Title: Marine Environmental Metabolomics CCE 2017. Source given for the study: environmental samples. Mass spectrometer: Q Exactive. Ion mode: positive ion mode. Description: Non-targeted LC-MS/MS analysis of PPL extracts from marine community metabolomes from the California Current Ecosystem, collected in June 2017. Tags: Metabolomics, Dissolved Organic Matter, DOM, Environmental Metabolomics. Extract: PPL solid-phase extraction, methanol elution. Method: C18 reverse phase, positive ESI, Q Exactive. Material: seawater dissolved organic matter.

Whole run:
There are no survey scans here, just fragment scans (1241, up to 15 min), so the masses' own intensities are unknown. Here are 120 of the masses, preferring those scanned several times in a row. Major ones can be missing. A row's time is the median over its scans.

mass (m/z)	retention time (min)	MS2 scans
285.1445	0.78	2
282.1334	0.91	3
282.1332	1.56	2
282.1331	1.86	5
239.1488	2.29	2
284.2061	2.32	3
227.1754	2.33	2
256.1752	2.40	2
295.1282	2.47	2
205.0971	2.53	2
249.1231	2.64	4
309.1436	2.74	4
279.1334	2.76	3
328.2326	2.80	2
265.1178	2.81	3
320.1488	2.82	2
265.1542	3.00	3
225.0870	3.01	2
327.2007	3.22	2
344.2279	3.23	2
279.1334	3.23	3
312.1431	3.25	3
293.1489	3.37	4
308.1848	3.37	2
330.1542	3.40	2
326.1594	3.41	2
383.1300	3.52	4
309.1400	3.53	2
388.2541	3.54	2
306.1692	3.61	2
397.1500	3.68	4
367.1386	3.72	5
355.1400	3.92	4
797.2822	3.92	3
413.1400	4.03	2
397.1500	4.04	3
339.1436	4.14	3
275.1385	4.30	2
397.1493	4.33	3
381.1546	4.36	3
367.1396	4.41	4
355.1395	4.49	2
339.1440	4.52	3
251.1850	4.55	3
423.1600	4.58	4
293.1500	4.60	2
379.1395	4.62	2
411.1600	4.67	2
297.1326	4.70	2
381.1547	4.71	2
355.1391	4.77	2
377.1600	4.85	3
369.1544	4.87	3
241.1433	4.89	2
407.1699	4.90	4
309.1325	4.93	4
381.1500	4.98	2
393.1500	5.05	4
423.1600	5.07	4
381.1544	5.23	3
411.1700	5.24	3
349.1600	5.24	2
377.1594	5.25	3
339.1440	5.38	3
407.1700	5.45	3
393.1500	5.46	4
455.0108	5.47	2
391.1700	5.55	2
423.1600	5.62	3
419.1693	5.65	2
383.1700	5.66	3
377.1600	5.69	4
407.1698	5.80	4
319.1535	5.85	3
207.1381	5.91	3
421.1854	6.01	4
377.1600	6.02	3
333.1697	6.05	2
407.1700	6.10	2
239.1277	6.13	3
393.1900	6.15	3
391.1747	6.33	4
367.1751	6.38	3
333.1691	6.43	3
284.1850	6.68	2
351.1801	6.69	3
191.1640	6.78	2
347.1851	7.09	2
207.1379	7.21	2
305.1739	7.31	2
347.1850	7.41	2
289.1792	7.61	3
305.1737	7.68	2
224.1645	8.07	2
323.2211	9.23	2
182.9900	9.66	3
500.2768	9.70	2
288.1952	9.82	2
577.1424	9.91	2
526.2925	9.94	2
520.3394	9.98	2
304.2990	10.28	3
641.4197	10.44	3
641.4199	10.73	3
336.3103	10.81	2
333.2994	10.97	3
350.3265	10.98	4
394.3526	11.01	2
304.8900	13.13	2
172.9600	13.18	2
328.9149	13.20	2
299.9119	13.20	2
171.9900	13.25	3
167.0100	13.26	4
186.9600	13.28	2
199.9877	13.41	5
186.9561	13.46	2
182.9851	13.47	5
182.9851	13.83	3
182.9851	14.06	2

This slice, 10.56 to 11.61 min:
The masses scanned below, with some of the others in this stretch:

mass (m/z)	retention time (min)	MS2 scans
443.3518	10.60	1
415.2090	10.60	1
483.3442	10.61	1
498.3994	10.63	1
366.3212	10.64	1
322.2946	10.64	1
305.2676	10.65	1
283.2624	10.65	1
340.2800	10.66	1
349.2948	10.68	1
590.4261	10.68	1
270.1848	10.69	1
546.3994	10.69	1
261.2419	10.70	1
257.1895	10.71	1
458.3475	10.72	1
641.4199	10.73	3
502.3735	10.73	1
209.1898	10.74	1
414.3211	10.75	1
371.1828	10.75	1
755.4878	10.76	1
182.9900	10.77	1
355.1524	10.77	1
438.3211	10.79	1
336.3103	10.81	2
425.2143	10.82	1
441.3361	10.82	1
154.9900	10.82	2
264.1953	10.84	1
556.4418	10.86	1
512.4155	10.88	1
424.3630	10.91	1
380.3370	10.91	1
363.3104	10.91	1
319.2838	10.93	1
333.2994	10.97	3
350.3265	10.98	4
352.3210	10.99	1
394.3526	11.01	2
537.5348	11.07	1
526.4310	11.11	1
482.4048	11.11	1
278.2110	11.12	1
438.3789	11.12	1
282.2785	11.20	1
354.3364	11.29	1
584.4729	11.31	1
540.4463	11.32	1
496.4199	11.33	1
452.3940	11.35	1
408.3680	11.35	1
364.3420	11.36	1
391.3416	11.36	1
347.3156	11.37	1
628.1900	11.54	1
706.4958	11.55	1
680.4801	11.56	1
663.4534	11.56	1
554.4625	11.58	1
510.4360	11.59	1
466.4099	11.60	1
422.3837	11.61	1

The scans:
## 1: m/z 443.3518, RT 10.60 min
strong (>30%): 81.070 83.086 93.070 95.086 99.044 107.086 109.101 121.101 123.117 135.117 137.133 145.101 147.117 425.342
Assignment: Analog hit: Panaxatriol | CC1(C)CCCC(C)(C2CCC3(C)C2C(O)CC2C4(C)CCC(O)C(C)(C)C4C(O)CC23C)O1 | [M+H-H2O]+ | delta -16.0313 | -CH4. Ion formula C29H47O3+. The scaffold is a hypothesis.
Assigned peaks: m/z 81.070 C6H9+; m/z 83.086 C6H11+; m/z 93.070 C7H9+; m/z 95.086 C7H11+; m/z 107.086 C8H11+; m/z 109.101 C8H13+; m/z 121.101 C9H13+; m/z 123.117 C9H15+; m/z 135.117 C10H15+; m/z 145.101 C11H13+; m/z 147.117 C11H15+; m/z 425.342 C29H45O2+ (H2O lost)

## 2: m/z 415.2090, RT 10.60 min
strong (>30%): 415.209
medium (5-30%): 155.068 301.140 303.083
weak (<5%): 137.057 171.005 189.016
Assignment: C22H32NaO6+; most likely C22H32O6 as [M+Na]+. No structure assigned.
Assigned peaks: m/z 137.057 C6H10NaO2+; m/z 155.068 C6H12NaO3+; m/z 189.016 C8H6NaO4+; m/z 301.140 C16H22NaO4+; m/z 303.083 C14H16NaO6+; m/z 415.209 precursor
Chance of each structure for C22H32O6 [M+Na]+: CCCCCCCCOC(=O)c1ccccc1C(=O)OCCCCCC(=O)O (in silico) (0.16); other (0.84)

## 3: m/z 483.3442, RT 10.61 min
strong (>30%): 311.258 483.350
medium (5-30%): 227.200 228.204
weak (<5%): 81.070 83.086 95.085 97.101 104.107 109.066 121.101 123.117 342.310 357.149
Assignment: Low-mass fragments fit 121.101 C9H13+, 104.107 C5H14NO+, 97.101 C7H13+, 95.085 C7H11+, 83.086 C6H11+, 81.070 C6H9+. No confident formula. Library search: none.

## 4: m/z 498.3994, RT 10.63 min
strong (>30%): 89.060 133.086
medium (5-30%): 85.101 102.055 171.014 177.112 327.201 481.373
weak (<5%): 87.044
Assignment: Tentatively CCCCCCCCCCCOCCOCCOCCOCCOCCOCCOCCO or a related isomer (C25H52O8, [M+NH4]+).
Assigned peaks: m/z 85.101 C6H13+; m/z 87.044 C4H7O2+; m/z 89.060 C4H9O2+; m/z 133.086 C6H13O3+; m/z 177.112 C8H17O4+; m/z 327.201 C14H31O8+; m/z 481.373 C25H53O8+ (NH3 lost)

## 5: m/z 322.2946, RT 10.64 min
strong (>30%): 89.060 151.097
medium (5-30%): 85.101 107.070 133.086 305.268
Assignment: Tentatively 2-[2-(2-undecoxyethoxy)ethoxy]ethanol, CCCCCCCCCCCOCCOCCOCCO or a related isomer (C17H36O4, [M+NH4]+). Likely class: Organooxygen compounds.
Assigned peaks: m/z 85.101 C6H13+; m/z 107.070 C4H11O3+; m/z 151.097 C6H15O4+; m/z 305.268 C17H37O4+ (NH3 lost)

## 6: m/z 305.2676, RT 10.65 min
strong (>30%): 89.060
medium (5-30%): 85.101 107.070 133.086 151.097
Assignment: Elutes with scan 5, and together they fit one molecule, C17H36O4, as [M+NH4]+ there and [M+H]+ here. [M+H]+ of C17H36O4; probably 2-[2-(2-undecoxyethoxy)ethoxy]ethanol, CCCCCCCCCCCOCCOCCOCCO or a near isomer. Likely class: Organooxygen compounds.
Assigned peaks: m/z 85.101 C6H13+; m/z 107.070 C4H11O3+; m/z 151.097 C6H15O4+

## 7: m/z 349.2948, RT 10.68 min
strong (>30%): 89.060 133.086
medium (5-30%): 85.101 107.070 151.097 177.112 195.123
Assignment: C19H41O5+; most likely C19H40O5 as [M+H]+. No structure assigned. Likely class: Organooxygen compounds.
Assigned peaks: m/z 85.101 C6H13+; m/z 107.070 C4H11O3+; m/z 151.097 C6H15O4+; m/z 195.123 C8H19O5+

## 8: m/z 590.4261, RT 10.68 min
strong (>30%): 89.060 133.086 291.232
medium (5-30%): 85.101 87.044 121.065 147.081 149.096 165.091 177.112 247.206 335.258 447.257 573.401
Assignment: Tentatively CCCCCCCCCc1ccc(OCCOCCOCCOCCOCCOCCOCCOCCO)cc1 or a related isomer (C31H56O9, [M+NH4]+). Likely class: Phenol ethers.
Assigned peaks: m/z 85.101 C6H13+; m/z 87.044 C4H7O2+; m/z 121.065 C8H9O+; m/z 147.081 C10H11O+; m/z 149.096 C10H13O+; m/z 165.091 C10H13O2+; m/z 247.206 C17H27O+; m/z 291.232 C19H31O2+; m/z 573.401 C31H57O9+ (NH3 lost)
Chance of each structure for C31H56O9 [M+NH4]+: CCCCCCCCCc1ccc(OCCOCCOCCOCCOCCOCCOCCOCCO)cc1 (0.30); CCCCCCC(C)(C)c1ccc(OCCOCCOCCOCCOCCOCCOCCOCCO)cc1 (0.20); other (0.50)

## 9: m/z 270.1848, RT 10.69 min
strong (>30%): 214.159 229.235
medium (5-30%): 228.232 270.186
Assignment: Composition C18H24NO+; not identified further. This scan alone may not settle the call.

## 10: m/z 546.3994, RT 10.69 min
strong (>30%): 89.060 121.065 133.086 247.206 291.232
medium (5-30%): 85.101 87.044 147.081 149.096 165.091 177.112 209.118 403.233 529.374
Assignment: Tentatively CCCCCCCCCc1ccc(OCCOCCOCCOCCOCCOCCOCCO)cc1 or a related isomer (C29H52O8, [M+NH4]+). Likely class: Benzene and substituted derivatives.
Assigned peaks: m/z 85.101 C6H13+; m/z 87.044 C4H7O2+; m/z 121.065 C8H9O+; m/z 147.081 C10H11O+; m/z 149.096 C10H13O+; m/z 165.091 C10H13O2+; m/z 209.118 C12H17O3+; m/z 247.206 C17H27O+; m/z 291.232 C19H31O2+; m/z 403.233 C20H35O8+; m/z 529.374 C29H53O8+ (NH3 lost)
Chance of each structure for C29H52O8 [M+NH4]+: CCCCCCCCCc1ccc(OCCOCCOCCOCCOCCOCCOCCO)cc1 (0.22); CCCCCCC(C)(C)c1ccc(OCCOCCOCCOCCOCCOCCOCCO)cc1 (0.18); other (0.60)

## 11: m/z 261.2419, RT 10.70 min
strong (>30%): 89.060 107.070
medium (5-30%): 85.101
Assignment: [M+H]+ of C15H32O3; probably 2-(2-undecoxyethoxy)ethanol, CCCCCCCCCCCOCCOCCO or a near isomer.
Assigned peaks: m/z 85.101 C6H13+; m/z 107.070 C4H11O3+

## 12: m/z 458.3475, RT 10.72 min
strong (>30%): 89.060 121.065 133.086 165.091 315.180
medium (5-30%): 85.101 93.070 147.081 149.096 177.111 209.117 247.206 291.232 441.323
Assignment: C25H48NO6+; most likely C25H44O6 as [M+NH4]+. No structure assigned. Likely class: Benzene and substituted derivatives.
Assigned peaks: m/z 85.101 C6H13+; m/z 93.070 C7H9+; m/z 121.065 C8H9O+; m/z 147.081 C10H11O+; m/z 149.096 C10H13O+; m/z 165.091 C10H13O2+; m/z 209.117 C12H17O3+; m/z 247.206 C17H27O+; m/z 315.180 C16H27O6+; m/z 441.323 C25H45O6+ (NH3 lost)
Chance of each structure for C25H44O6 [M+NH4]+: CCCCCCC(C)(C)c1ccc(OCCOCCOCCOCCOCCO)cc1 (0.28); CCCCCCCCCc1ccc(OCCOCCOCCOCCOCCO)cc1 (0.14); other (0.58)

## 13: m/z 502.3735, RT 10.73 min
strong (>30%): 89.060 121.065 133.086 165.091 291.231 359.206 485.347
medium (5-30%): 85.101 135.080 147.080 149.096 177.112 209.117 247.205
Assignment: C27H52NO7+; most likely C27H48O7 as [M+NH4]+. No structure assigned. Likely class: Benzene and substituted derivatives.
Assigned peaks: m/z 85.101 C6H13+; m/z 121.065 C8H9O+; m/z 135.080 C9H11O+; m/z 147.080 C10H11O+; m/z 149.096 C10H13O+; m/z 165.091 C10H13O2+; m/z 209.117 C12H17O3+; m/z 247.205 C17H27O+; m/z 359.206 C18H31O7+; m/z 485.347 C27H49O7+ (NH3 lost)
Chance of each structure for C27H48O7 [M+NH4]+: CCCCCCC(C)(C)c1ccc(OCCOCCOCCOCCOCCOCCO)cc1 (0.21); CCCCCCCCCc1ccc(OCCOCCOCCOCCOCCOCCO)cc1 (0.14); other (0.65)

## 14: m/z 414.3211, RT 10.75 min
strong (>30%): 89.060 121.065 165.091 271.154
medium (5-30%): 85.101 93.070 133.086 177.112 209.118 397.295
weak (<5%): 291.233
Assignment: C23H44NO5+; most likely C23H40O5 as [M+NH4]+. No structure assigned.
Assigned peaks: m/z 85.101 C6H13+; m/z 93.070 C7H9+; m/z 121.065 C8H9O+; m/z 165.091 C10H13O2+; m/z 209.118 C12H17O3+; m/z 271.154 C14H23O5+; m/z 397.295 C23H41O5+ (NH3 lost)

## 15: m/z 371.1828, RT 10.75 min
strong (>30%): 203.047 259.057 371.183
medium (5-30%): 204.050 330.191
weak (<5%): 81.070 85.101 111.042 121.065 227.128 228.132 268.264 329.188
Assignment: Best ion formula, uncertain: C20H28NaO5+.
Assigned peaks: m/z 81.070 C6H9+; m/z 85.101 C6H13+; m/z 111.042 C4H8NaO2+; m/z 121.065 C8H9O+; m/z 227.128 C12H19O4+; m/z 259.057 C12H12NaO5+; m/z 371.183 precursor

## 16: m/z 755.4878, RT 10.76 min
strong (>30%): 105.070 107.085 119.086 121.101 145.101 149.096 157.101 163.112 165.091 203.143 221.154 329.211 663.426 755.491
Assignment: Formula candidates: C48H67O7+ 0.72. If right, neutral C48H66O7, [M+H]+. Under C48H67O7+: fragments: 663.426 C41H59O7+, 329.211 C21H29O3+, 221.154 C14H21O2+, 203.143 C14H19O+, 165.091 C10H13O2+, 163.112 C11H15O+, 157.101 C12H13+, 149.096 C10H13O+, 145.101 C11H13+, 121.101 C9H13+, 119.086 C9H11+, 107.085 C8H11+, 105.070 C8H9+. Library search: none.

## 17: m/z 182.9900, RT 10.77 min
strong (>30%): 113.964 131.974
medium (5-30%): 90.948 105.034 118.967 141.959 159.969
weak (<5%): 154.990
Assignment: Reads as inorganic or metal-containing ion.

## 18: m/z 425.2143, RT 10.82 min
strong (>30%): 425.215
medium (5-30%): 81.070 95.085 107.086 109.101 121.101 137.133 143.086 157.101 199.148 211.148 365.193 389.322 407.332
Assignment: Best ion formula, uncertain: C20H34NaO8+.
Assigned peaks: m/z 81.070 C6H9+; m/z 95.085 C7H11+; m/z 107.086 C8H11+; m/z 109.101 C8H13+; m/z 121.101 C9H13+; m/z 137.133 C10H17+; m/z 143.086 C11H11+; m/z 157.101 C12H13+; m/z 199.148 C15H19+; m/z 211.148 C16H19+; m/z 365.193 C18H30NaO6+ (C2H4O2 lost); m/z 425.215 precursor

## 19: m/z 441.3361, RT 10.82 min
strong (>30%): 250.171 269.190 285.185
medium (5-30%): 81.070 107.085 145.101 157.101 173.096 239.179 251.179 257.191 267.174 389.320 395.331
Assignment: Composition C29H45O3+; not identified further.
Assigned peaks: m/z 81.070 C6H9+; m/z 107.085 C8H11+; m/z 145.101 C11H13+; m/z 157.101 C12H13+; m/z 173.096 C12H13O+; m/z 239.179 C18H23+; m/z 250.171 C19H22+•; m/z 251.179 C19H23+; m/z 257.191 C18H25O+; m/z 267.174 C19H23O+; m/z 269.190 C19H25O+; m/z 285.185 C19H25O2+; m/z 395.331 C28H43O+ (CH2O2 lost)

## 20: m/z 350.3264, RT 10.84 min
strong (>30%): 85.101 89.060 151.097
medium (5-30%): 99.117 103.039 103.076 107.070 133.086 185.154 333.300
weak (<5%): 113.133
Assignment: Tentatively 2-[2-(2-tridecoxyethoxy)ethoxy]ethanol, CCCCCCCCCCCCCOCCOCCOCCO or a related isomer (C19H40O4, [M+NH4]+). Likely class: Organooxygen compounds.
Assigned peaks: m/z 85.101 C6H13+; m/z 99.117 C7H15+; m/z 103.039 C4H7O3+; m/z 103.076 C5H11O2+; m/z 107.070 C4H11O3+; m/z 113.133 C8H17+; m/z 151.097 C6H15O4+; m/z 185.154 C11H21O2+; m/z 333.300 C19H41O4+ (NH3 lost)

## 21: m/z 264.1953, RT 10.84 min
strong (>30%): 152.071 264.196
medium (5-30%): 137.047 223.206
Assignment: Best ion formula, uncertain: C16H26NO2+.
Assigned peaks: m/z 137.047 C7H7NO2+•; m/z 152.071 C8H10NO2+; m/z 264.196 precursor
Chance of each structure for C16H25NO2 [M+H]+: octan-2-yl 4-(methylamino)benzoate, CCCCCCC(C)OC(=O)c1ccc(NC)cc1 (0.09); 2-ethylhexyl 4-(methylamino)benzoate, CCCCC(CC)COC(=O)c1ccc(NC)cc1 (0.06); other (0.85)

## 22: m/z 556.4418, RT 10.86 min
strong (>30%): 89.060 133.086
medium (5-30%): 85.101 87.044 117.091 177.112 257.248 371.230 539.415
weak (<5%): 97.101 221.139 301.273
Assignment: Tentatively Octaethylene glycol monododecyl ether, CCCCCCCCCCCCOCCOCCOCCOCCOCCOCCOCCOCCO or a related isomer (C28H58O9, [M+NH4]+). Likely class: Organooxygen compounds.
Assigned peaks: m/z 85.101 C6H13+; m/z 87.044 C4H7O2+; m/z 89.060 C4H9O2+; m/z 97.101 C7H13+; m/z 117.091 C6H13O2+; m/z 133.086 C6H13O3+; m/z 177.112 C8H17O4+; m/z 221.139 C10H21O5+; m/z 257.248 C16H33O2+; m/z 301.273 C18H37O3+; m/z 539.415 C28H59O9+ (NH3 lost)

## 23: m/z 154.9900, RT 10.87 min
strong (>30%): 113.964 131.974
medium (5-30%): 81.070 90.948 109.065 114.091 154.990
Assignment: Likely iron adduct ion: FeC4H7N2O+.

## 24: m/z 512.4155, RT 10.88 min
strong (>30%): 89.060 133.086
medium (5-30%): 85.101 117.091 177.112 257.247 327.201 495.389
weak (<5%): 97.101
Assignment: [M+NH4]+ of C26H54O8; probably Dodecylheptaglycol, CCCCCCCCCCCCOCCOCCOCCOCCOCCOCCOCCO or a near isomer.
Assigned peaks: m/z 85.101 C6H13+; m/z 89.060 C4H9O2+; m/z 97.101 C7H13+; m/z 117.091 C6H13O2+; m/z 133.086 C6H13O3+; m/z 177.112 C8H17O4+; m/z 257.247 C16H33O2+; m/z 327.201 C14H31O8+; m/z 495.389 C26H55O8+ (NH3 lost)

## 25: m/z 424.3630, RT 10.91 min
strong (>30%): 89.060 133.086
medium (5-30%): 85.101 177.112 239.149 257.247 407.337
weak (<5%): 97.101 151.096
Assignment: [M+NH4]+ of C22H46O6; probably Laureth-5, CCCCCCCCCCCCOCCOCCOCCOCCOCCO or a near isomer. Likely class: Organooxygen compounds.
Assigned peaks: m/z 85.101 C6H13+; m/z 97.101 C7H13+; m/z 151.096 C6H15O4+; m/z 239.149 C10H23O6+; m/z 407.337 C22H47O6+ (NH3 lost)

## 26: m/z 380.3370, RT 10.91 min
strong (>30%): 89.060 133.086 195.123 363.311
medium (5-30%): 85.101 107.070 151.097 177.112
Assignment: [M+NH4]+ of C20H42O5; probably 3,6,9,12-Tetraoxatetracosan-1-ol, CCCCCCCCCCCCOCCOCCOCCOCCO or a near isomer.
Assigned peaks: m/z 85.101 C6H13+; m/z 107.070 C4H11O3+; m/z 151.097 C6H15O4+; m/z 195.123 C8H19O5+; m/z 363.311 C20H43O5+ (NH3 lost)

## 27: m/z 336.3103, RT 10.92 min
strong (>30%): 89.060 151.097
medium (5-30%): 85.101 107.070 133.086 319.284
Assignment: [M+NH4]+ of C18H38O4; probably Triethylene Glycol Monododecyl Ether, CCCCCCCCCCCCOCCOCCOCCO or a near isomer. Likely class: Organooxygen compounds.
Assigned peaks: m/z 85.101 C6H13+; m/z 107.070 C4H11O3+; m/z 151.097 C6H15O4+; m/z 319.284 C18H39O4+ (NH3 lost)

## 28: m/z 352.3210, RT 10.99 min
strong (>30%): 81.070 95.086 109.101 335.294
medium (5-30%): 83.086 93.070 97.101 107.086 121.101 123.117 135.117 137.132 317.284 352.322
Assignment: A weak lead: FA 22:3, C22H38O2, [M+NH4]+.
Assigned peaks: m/z 81.070 C6H9+; m/z 83.086 C6H11+; m/z 93.070 C7H9+; m/z 95.086 C7H11+; m/z 97.101 C7H13+; m/z 107.086 C8H11+; m/z 109.101 C8H13+; m/z 121.101 C9H13+; m/z 123.117 C9H15+; m/z 135.117 C10H15+; m/z 137.132 C10H17+; m/z 317.284 C22H37O+ (H2O + NH3 lost); m/z 335.294 C22H39O2+ (NH3 lost); m/z 352.322 precursor

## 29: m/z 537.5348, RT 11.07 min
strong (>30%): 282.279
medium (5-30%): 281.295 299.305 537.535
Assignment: [M+H]+ of C34H68N2O2; probably N-[2-(hexadecanoylamino)ethyl]hexadecanamide, CCCCCCCCCCCCCCCC(=O)NCCNC(=O)CCCCCCCCCCCCCCC or a near isomer.
Assigned peaks: m/z 281.295 C18H37N2+; m/z 282.279 C18H36NO+; m/z 299.305 C18H39N2O+; m/z 537.535 precursor

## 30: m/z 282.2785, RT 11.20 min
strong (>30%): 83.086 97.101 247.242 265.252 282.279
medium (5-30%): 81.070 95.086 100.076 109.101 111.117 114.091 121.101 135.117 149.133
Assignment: A weak lead: FA 18:1 amide, C18H35NO, [M+H]+.
Assigned peaks: m/z 81.070 C6H9+; m/z 83.086 C6H11+; m/z 95.086 C7H11+; m/z 97.101 C7H13+; m/z 100.076 C5H10NO+; m/z 109.101 C8H13+; m/z 111.117 C8H15+; m/z 114.091 C6H12NO+; m/z 121.101 C9H13+; m/z 135.117 C10H15+; m/z 149.133 C11H17+; m/z 247.242 C18H31+ (H2O + NH3 lost); m/z 265.252 C18H33O+ (NH3 lost); m/z 282.279 precursor

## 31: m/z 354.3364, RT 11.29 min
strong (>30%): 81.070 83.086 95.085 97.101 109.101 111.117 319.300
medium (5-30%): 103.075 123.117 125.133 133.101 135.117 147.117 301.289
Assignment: Composition C22H44NO2+; not identified further.
Assigned peaks: m/z 81.070 C6H9+; m/z 83.086 C6H11+; m/z 95.085 C7H11+; m/z 97.101 C7H13+; m/z 103.075 C5H11O2+; m/z 109.101 C8H13+; m/z 111.117 C8H15+; m/z 123.117 C9H15+; m/z 125.133 C9H17+; m/z 133.101 C10H13+; m/z 135.117 C10H15+; m/z 147.117 C11H15+; m/z 301.289 C22H37+ (2 H2O + NH3 lost); m/z 319.300 C22H39O+ (H2O + NH3 lost)

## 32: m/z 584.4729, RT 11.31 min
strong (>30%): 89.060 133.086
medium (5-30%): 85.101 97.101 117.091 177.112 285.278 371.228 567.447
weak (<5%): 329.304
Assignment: Tentatively CCCCCCCCCCCCCCOCCOCCOCCOCCOCCOCCOCCOCCO or a related isomer (C30H62O9, [M+NH4]+). Likely class: Organooxygen compounds.
Assigned peaks: m/z 85.101 C6H13+; m/z 89.060 C4H9O2+; m/z 97.101 C7H13+; m/z 117.091 C6H13O2+; m/z 133.086 C6H13O3+; m/z 177.112 C8H17O4+; m/z 285.278 C18H37O2+; m/z 371.228 C16H35O9+; m/z 567.447 C30H63O9+ (NH3 lost)

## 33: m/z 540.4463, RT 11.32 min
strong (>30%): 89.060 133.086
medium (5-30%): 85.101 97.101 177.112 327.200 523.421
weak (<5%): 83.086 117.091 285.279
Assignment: Tentatively CCCCCCCCCCCCCCOCCOCCOCCOCCOCCOCCOCCO or a related isomer (C28H58O8, [M+NH4]+). Likely class: Organooxygen compounds.
Assigned peaks: m/z 83.086 C6H11+; m/z 85.101 C6H13+; m/z 97.101 C7H13+; m/z 117.091 C6H13O2+; m/z 285.279 C18H37O2+; m/z 327.200 C14H31O8+; m/z 523.421 C28H59O8+ (NH3 lost)

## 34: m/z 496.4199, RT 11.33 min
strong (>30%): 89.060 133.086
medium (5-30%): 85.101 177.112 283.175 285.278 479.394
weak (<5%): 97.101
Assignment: Tentatively 3,6,9,12,15,18-Hexaoxadotriacontan-1-ol, CCCCCCCCCCCCCCOCCOCCOCCOCCOCCOCCO or a related isomer (C26H54O7, [M+NH4]+). Likely class: Organooxygen compounds.
Assigned peaks: m/z 85.101 C6H13+; m/z 97.101 C7H13+; m/z 283.175 C12H27O7+; m/z 479.394 C26H55O7+ (NH3 lost)

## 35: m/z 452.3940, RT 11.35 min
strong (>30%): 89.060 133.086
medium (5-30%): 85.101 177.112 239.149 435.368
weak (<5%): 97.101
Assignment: [M+NH4]+ of C24H50O6; probably CCCCCCCCCCCCCCOCCOCCOCCOCCOCCO or a near isomer. Likely class: Organooxygen compounds.
Assigned peaks: m/z 85.101 C6H13+; m/z 97.101 C7H13+; m/z 239.149 C10H23O6+; m/z 435.368 C24H51O6+ (NH3 lost)

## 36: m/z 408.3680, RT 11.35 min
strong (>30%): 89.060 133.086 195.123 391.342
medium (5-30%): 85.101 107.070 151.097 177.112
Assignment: Tentatively 2-[2-[2-(2-tetradecoxyethoxy)ethoxy]ethoxy]ethanol, CCCCCCCCCCCCCCOCCOCCOCCOCCO or a related isomer (C22H46O5, [M+NH4]+). Likely class: Organooxygen compounds.
Assigned peaks: m/z 85.101 C6H13+; m/z 107.070 C4H11O3+; m/z 151.097 C6H15O4+; m/z 195.123 C8H19O5+; m/z 391.342 C22H47O5+ (NH3 lost)

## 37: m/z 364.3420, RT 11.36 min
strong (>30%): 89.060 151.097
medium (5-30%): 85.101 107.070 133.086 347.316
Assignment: Tentatively 2-[2-(2-tetradecoxyethoxy)ethoxy]ethanol, CCCCCCCCCCCCCCOCCOCCOCCO or a related isomer (C20H42O4, [M+NH4]+). Likely class: Organooxygen compounds.
Assigned peaks: m/z 85.101 C6H13+; m/z 107.070 C4H11O3+; m/z 151.097 C6H15O4+; m/z 347.316 C20H43O4+ (NH3 lost)

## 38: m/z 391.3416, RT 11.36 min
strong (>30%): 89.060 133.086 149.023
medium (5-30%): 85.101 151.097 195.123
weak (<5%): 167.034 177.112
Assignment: Comes out with scan 36, and the two masses fit one molecule, C22H46O5, as [M+NH4]+ there and [M+H]+ here. [M+H]+ of C22H46O5; probably 2-[2-[2-(2-tetradecoxyethoxy)ethoxy]ethoxy]ethanol, CCCCCCCCCCCCCCOCCOCCOCCOCCO or a near isomer.
Assigned peaks: m/z 85.101 C6H13+; m/z 151.097 C6H15O4+; m/z 195.123 C8H19O5+

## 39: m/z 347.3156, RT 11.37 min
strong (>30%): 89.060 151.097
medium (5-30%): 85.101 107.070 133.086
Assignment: Elutes with scan 37, and the two masses fit one molecule, C20H42O4, as [M+NH4]+ there and [M+H]+ here. That would make the ion C20H43O4+.
Assigned peaks: m/z 85.101 C6H13+; m/z 107.070 C4H11O3+; m/z 151.097 C6H15O4+

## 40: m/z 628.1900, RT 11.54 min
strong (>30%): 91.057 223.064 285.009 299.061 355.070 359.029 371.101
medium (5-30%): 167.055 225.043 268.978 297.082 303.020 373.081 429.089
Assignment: Reads as siloxane background ion.

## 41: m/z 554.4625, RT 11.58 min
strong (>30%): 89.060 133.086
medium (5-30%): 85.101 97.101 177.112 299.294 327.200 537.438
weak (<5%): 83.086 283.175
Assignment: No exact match. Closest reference: Polidocanol, CCCCCCCCCCCCOCCOCCOCCOCCOCCOCCOCCOCCOCCO ([M+NH4]+ 600.4681), shifted by -46.0055 (-CH2O2). So [M+NH4]+ of C29H60O8. The formula is firmer than the structure.
Assigned peaks: m/z 83.086 C6H11+; m/z 85.101 C6H13+; m/z 97.101 C7H13+; m/z 283.175 C12H27O7+; m/z 327.200 C14H31O8+; m/z 537.438 C29H61O8+ (NH3 lost)

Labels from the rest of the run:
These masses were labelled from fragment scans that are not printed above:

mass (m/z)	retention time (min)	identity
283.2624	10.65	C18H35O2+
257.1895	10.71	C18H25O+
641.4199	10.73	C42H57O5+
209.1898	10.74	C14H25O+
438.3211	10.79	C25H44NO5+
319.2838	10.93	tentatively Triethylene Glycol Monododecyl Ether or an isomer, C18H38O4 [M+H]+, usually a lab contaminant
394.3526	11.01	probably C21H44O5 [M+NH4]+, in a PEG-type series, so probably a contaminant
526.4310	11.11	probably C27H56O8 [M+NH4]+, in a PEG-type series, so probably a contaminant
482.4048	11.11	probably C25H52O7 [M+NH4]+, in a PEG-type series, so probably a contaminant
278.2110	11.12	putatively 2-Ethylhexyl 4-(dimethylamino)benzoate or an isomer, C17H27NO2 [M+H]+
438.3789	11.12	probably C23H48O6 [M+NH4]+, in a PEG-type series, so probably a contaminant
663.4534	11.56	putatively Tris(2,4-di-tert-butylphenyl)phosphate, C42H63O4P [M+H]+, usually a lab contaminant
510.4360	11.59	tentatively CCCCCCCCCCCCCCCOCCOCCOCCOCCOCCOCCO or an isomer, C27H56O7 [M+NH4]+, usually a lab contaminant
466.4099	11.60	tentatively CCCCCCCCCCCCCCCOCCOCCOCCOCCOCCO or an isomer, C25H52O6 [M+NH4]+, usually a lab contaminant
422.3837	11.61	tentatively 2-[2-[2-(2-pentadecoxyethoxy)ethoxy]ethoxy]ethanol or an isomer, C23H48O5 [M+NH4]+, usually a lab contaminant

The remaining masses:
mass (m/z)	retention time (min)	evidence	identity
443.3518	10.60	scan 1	C29H47O3+
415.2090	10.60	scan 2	probably C22H32O6 [M+Na]+
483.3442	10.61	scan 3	unassigned
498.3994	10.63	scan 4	tentatively CCCCCCCCCCCOCCOCCOCCOCCOCCOCCOCCO or an isomer, C25H52O8 [M+NH4]+, usually a lab contaminant
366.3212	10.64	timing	probably [M+NH4]+ of the molecule that gives 349.2948 (C19H40O5)
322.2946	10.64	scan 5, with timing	probably [M+NH4]+ of the molecule that gives 305.2676 (likely 2-[2-(2-undecoxyethoxy)ethoxy]ethanol or an isomer), usually a lab contaminant
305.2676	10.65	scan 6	likely 2-[2-(2-undecoxyethoxy)ethoxy]ethanol or an isomer, C17H36O4 [M+H]+, usually a lab contaminant
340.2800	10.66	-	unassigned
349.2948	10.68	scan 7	probably C19H40O5 [M+H]+
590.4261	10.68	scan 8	tentatively CCCCCCCCCc1ccc(OCCOCCOCCOCCOCCOCCOCCOCCO)cc1 or an isomer, C31H56O9 [M+NH4]+, usually a lab contaminant
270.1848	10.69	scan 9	probably C18H24NO+
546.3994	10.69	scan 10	tentatively CCCCCCCCCc1ccc(OCCOCCOCCOCCOCCOCCOCCO)cc1 or an isomer, C29H52O8 [M+NH4]+, usually a lab contaminant
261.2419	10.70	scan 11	likely 2-(2-undecoxyethoxy)ethanol or an isomer, C15H32O3 [M+H]+, usually a lab contaminant
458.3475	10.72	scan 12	probably C25H44O6 [M+NH4]+, in a PEG-type series, so probably a contaminant
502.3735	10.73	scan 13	probably C27H48O7 [M+NH4]+, in a PEG-type series, so probably a contaminant
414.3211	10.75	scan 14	probably C23H40O5 [M+NH4]+, in a PEG-type series, so probably a contaminant
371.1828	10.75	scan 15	tentatively C20H28NaO5+
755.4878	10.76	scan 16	unassigned
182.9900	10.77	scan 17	probably an inorganic or metal-containing ion
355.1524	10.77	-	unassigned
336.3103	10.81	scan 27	likely Triethylene Glycol Monododecyl Ether or an isomer, C18H38O4 [M+NH4]+, usually a lab contaminant
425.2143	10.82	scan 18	tentatively C20H34NaO8+
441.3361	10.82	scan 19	C29H45O3+
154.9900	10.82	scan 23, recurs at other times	probably an iron adduct ion (perhaps background, or a peak's tail)
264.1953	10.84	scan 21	tentatively C16H26NO2+
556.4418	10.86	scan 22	tentatively Octaethylene glycol monododecyl ether or an isomer, C28H58O9 [M+NH4]+, usually a lab contaminant
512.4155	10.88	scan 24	likely Dodecylheptaglycol or an isomer, C26H54O8 [M+NH4]+, usually a lab contaminant
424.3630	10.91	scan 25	likely Laureth-5 or an isomer, C22H46O6 [M+NH4]+, usually a lab contaminant
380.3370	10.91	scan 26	likely 3,6,9,12-Tetraoxatetracosan-1-ol or an isomer, C20H42O5 [M+NH4]+, usually a lab contaminant
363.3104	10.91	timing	probably [M+H]+ of the molecule that gives 380.3370 (likely 3,6,9,12-Tetraoxatetracosan-1-ol or an isomer), usually a lab contaminant
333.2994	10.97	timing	probably [M+H]+ of the molecule that gives 350.3265 (tentatively 2-[2-(2-tridecoxyethoxy)ethoxy]ethanol or an isomer), usually a lab contaminant
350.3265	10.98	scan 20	tentatively 2-[2-(2-tridecoxyethoxy)ethoxy]ethanol or an isomer, C19H40O4 [M+NH4]+, usually a lab contaminant
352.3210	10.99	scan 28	tentatively FA 22:3, C22H38O2 [M+NH4]+
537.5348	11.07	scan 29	likely N-[2-(hexadecanoylamino)ethyl]hexadecanamide or an isomer, C34H68N2O2 [M+H]+, usually a lab contaminant
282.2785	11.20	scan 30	tentatively FA 18:1 amide, C18H35NO [M+H]+, usually a lab contaminant
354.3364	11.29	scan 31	C22H44NO2+
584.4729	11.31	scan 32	tentatively CCCCCCCCCCCCCCOCCOCCOCCOCCOCCOCCOCCOCCO or an isomer, C30H62O9 [M+NH4]+, usually a lab contaminant
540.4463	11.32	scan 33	tentatively CCCCCCCCCCCCCCOCCOCCOCCOCCOCCOCCOCCO or an isomer, C28H58O8 [M+NH4]+, usually a lab contaminant
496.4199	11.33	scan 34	tentatively 3,6,9,12,15,18-Hexaoxadotriacontan-1-ol or an isomer, C26H54O7 [M+NH4]+, usually a lab contaminant
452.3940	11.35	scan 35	likely CCCCCCCCCCCCCCOCCOCCOCCOCCOCCO or an isomer, C24H50O6 [M+NH4]+, usually a lab contaminant
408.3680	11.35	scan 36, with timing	probably [M+NH4]+ of the molecule that gives 391.3416 (C22H46O5), usually a lab contaminant
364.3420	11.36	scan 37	tentatively 2-[2-(2-tetradecoxyethoxy)ethoxy]ethanol or an isomer, C20H42O4 [M+NH4]+, usually a lab contaminant
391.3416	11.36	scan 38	likely 2-[2-[2-(2-tetradecoxyethoxy)ethoxy]ethoxy]ethanol or an isomer, C22H46O5 [M+H]+, usually a lab contaminant
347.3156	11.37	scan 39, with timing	probably [M+H]+ of the molecule that gives 364.3420 (tentatively 2-[2-(2-tetradecoxyethoxy)ethoxy]ethanol or an isomer), usually a lab contaminant
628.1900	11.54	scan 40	probably a siloxane background ion
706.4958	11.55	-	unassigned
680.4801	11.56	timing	probably [M+NH4]+ of the molecule that gives 663.4534 (putatively Tris(2,4-di-tert-butylphenyl)phosphate), usually a lab contaminant
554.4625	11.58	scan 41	probably C29H60O8 [M+NH4]+, in a PEG-type series, so probably a contaminant

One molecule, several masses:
- At 10.65 min, 2 masses probably come from one molecule, likely 2-[2-(2-undecoxyethoxy)ethoxy]ethanol or an isomer (C17H36O4), usually a lab contaminant: 305.2676 [M+H]+ and 322.2946 [M+NH4]+.
- At 10.68 min, 2 masses probably come from one molecule, C19H40O5: 349.2948 [M+H]+ and 366.3212 [M+NH4]+.
- At 10.91 min, 2 masses probably come from one molecule, likely 3,6,9,12-Tetraoxatetracosan-1-ol or an isomer (C20H42O5), usually a lab contaminant: 380.3370 [M+NH4]+ and 363.3104 [M+H]+.
- At 10.98 min, 2 masses probably come from one molecule, tentatively 2-[2-(2-tridecoxyethoxy)ethoxy]ethanol or an isomer (C19H40O4), usually a lab contaminant: 350.3265 [M+NH4]+ and 333.2994 [M+H]+.
- At 11.36 min, 2 masses probably come from one molecule, tentatively 2-[2-(2-tetradecoxyethoxy)ethoxy]ethanol or an isomer (C20H42O4), usually a lab contaminant: 364.3420 [M+NH4]+ and 347.3156 [M+H]+.
- At 11.36 min, 2 masses probably come from one molecule, likely 2-[2-[2-(2-tetradecoxyethoxy)ethoxy]ethoxy]ethanol or an isomer (C22H46O5), usually a lab contaminant: 391.3416 [M+H]+ and 408.3680 [M+NH4]+.
- At 11.56 min, 2 masses probably come from one molecule, putatively Tris(2,4-di-tert-butylphenyl)phosphate (C42H63O4P), usually a lab contaminant: 663.4534 [M+H]+ and 680.4801 [M+NH4]+.